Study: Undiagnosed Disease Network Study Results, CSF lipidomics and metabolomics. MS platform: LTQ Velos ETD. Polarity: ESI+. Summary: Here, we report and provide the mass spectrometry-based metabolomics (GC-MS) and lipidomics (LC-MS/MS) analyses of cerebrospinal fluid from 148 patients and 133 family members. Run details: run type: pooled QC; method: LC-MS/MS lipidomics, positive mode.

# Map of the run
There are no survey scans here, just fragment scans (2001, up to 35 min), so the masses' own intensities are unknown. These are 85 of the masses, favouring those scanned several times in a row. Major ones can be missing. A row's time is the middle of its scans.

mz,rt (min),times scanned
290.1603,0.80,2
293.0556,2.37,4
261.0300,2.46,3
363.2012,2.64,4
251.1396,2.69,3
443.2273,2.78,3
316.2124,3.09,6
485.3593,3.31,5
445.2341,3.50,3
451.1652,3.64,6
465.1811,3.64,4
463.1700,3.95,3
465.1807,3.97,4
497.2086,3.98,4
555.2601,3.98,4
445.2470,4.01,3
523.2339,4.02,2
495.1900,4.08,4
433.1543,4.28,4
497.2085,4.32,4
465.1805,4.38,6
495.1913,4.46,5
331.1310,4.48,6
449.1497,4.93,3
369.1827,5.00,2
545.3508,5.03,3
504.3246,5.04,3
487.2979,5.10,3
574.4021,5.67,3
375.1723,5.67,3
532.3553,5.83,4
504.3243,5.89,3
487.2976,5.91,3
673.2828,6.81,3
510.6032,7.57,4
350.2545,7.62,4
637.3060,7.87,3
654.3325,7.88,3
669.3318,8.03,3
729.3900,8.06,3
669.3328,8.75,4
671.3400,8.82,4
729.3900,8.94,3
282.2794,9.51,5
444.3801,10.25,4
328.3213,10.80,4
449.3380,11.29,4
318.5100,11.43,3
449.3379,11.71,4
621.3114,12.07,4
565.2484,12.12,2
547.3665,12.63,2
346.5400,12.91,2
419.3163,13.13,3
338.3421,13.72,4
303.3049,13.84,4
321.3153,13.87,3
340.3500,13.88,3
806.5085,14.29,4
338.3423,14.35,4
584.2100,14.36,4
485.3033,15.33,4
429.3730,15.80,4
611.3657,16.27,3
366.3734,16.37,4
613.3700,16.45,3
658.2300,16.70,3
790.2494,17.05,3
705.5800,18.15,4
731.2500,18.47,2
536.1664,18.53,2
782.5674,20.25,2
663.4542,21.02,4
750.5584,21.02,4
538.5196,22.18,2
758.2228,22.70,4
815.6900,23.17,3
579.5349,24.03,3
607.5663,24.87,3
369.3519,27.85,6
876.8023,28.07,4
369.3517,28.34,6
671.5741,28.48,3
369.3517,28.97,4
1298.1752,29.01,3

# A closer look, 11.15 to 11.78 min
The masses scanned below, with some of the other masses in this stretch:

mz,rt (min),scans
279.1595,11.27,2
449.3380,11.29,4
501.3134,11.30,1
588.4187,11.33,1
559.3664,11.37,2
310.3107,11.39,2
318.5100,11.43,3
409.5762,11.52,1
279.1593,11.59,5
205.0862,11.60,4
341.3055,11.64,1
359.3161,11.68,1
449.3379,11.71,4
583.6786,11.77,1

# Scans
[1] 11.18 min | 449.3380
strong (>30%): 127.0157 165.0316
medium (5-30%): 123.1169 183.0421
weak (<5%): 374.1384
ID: Best ion formula, uncertain: C26H45N2O4+. A better scan would help confirm this. Some main peaks are unassigned, so the spectrum may be mixed.

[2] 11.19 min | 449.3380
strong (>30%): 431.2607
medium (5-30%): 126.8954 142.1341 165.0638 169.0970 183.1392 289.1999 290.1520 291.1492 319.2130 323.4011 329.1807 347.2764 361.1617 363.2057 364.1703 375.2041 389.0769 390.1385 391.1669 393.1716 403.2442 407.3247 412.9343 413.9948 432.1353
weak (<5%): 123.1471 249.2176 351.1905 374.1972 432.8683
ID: Best ion formula, uncertain: C26H45N2O4+. A better scan would help confirm this.

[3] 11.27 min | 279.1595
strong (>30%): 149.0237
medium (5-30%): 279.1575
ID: Ion C16H23O4+, likely [M+H]+ of C16H22O4; structure open. Likely class: Benzene and substituted derivatives.
Annotated peaks:
279.1575: C16H23O4+ (precursor)
149.0237: C8H5O3+
Structure candidates for C16H22O4 [M+H]+, most likely first:
37% Dibutyl phthalate, CCCCOC(=O)c1ccccc1C(=O)OCCCC
5% Octyl hydrogen phthalate, CCCCCCCCOC(=O)c1ccccc1C(=O)O
5% Diisobutyl phthalate, CC(C)COC(=O)c1ccccc1C(=O)OCC(C)C
53% other

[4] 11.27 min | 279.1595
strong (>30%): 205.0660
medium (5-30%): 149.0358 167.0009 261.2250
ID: Best ion formula, uncertain: C16H23O4+. Some main peaks are unassigned, so the spectrum may be mixed.

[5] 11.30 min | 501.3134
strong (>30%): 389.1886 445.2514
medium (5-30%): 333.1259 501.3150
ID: Ion C30H46O4P+, likely [M+H]+ of C30H45O4P; structure open.
Annotated peaks:
501.3150: C30H46O4P+ (precursor)
445.2514: C26H38O4P+ loss of C4H8
389.1886: C22H30O4P+
333.1259: C18H22O4P+
Structure candidates for C30H45O4P [M+H]+, most likely first:
22% CC1c2cc(C(C)(C)C)cc(C(C)(C)C)c2OP(=O)(O)Oc2c1cc(C(C)(C)C)cc2C(C)(C)C
6% Cc1c(C(C)(C)C)cc(C(C)(C)C)c2c1-c1c(C)c(C(C)(C)C)cc(C(C)(C)C)c1OP(=O)(O)O2
4% CC(C)(C)c1cc2c(c(C(C)(C)C)c1)OP(=O)(O)Oc1c(cc(C(C)(C)C)cc1C(C)(C)C)CC2
68% other

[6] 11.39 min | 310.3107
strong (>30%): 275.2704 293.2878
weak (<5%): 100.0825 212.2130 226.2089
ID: Best ion formula, uncertain: C20H40NO+.

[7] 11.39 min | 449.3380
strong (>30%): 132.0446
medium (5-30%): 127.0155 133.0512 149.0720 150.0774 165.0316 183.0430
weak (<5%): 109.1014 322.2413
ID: Best ion formula, uncertain: C26H45N2O4+. A better scan would help confirm this.
Annotated peaks:
149.0720: C8H9N2O+
132.0446: C8H6NO+
109.1014: C8H13+

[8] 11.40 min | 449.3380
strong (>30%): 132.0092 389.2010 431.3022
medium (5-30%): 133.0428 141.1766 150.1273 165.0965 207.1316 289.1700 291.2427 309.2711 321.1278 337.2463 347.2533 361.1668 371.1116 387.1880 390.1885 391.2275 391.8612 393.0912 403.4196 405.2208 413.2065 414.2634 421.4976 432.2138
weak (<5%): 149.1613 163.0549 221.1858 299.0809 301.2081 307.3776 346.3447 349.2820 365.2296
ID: Best ion formula, uncertain: C26H45N2O4+.
Annotated peaks:
431.3022: C26H41NO4+•
291.2427: C18H31N2O+
221.1858: C10H25N2O3+
163.0549: C13H7+
150.1273: C10H16N+

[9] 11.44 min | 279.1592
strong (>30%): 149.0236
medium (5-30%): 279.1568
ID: Ion C16H23O4+, likely [M+H]+ of C16H22O4; structure open. Likely class: Benzene and substituted derivatives.
Annotated peaks:
279.1568: C16H23O4+ (precursor)
149.0236: C8H5O3+

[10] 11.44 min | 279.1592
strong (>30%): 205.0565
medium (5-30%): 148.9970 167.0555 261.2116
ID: The ion is C16H23O4+. A better scan would help confirm this. Some main peaks are unassigned, so the spectrum may be mixed.

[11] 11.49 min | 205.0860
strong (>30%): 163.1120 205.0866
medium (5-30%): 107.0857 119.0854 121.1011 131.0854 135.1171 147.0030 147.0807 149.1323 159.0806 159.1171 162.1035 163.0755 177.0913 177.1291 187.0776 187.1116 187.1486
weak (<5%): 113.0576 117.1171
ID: Best ion formula, uncertain: C12H13O3+. A better scan would help confirm this.

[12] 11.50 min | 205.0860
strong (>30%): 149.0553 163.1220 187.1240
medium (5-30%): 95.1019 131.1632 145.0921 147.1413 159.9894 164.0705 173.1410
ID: The ion is C12H13O3+. A better scan would help confirm this. Some main peaks are unassigned, so the spectrum may be mixed.

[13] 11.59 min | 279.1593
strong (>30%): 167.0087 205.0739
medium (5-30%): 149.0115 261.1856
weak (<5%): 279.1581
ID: The ion is C16H23O4+. A better scan would help confirm this. Some main peaks are unassigned, so the spectrum may be mixed.

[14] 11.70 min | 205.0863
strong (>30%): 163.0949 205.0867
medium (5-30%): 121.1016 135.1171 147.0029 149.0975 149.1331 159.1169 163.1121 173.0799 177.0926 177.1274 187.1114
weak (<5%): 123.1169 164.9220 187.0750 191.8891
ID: Best ion formula, uncertain: C12H13O3+. A better scan would help confirm this.

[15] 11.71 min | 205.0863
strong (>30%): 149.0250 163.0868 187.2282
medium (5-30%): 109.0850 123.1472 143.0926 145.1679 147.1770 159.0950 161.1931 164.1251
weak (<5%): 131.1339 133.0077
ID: Best ion formula, uncertain: C12H13O3+. A better scan would help confirm this. Some main peaks are unassigned, so the spectrum may be mixed.

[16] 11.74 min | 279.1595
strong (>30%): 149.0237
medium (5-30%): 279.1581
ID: Tentatively Dibutyl phthalate, CCCCOC(=O)c1ccccc1C(=O)OCCCC or a related isomer (C16H22O4, [M+H]+). Likely class: Benzene and substituted derivatives.
Annotated peaks:
279.1581: C16H23O4+ (precursor)
149.0237: C8H5O3+

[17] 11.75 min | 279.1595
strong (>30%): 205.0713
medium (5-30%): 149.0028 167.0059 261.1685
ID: The ion is C16H23O4+. A better scan would help confirm this. Some main peaks are unassigned, so the spectrum may be mixed.

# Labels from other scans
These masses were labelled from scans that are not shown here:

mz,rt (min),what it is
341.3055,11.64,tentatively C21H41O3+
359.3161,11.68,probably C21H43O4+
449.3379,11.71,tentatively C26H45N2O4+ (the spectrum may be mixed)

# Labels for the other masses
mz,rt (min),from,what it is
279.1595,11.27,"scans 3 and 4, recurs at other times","probably C16H22O4 [M+H]+ (perhaps background, or a peak's tail)"
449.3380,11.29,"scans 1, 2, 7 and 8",tentatively C26H45N2O4+ (the spectrum may be mixed)
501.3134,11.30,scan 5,probably C30H45O4P [M+H]+
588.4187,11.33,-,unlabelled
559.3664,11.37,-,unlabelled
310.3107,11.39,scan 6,tentatively C20H40NO+
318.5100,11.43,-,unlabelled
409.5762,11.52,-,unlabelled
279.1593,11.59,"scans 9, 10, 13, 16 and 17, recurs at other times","tentatively Dibutyl phthalate or an isomer, C16H22O4 [M+H]+, usually a lab contaminant (perhaps background, or a peak's tail)"
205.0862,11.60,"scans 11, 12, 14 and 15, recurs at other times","tentatively C12H13O3+ (perhaps background, or a peak's tail)"
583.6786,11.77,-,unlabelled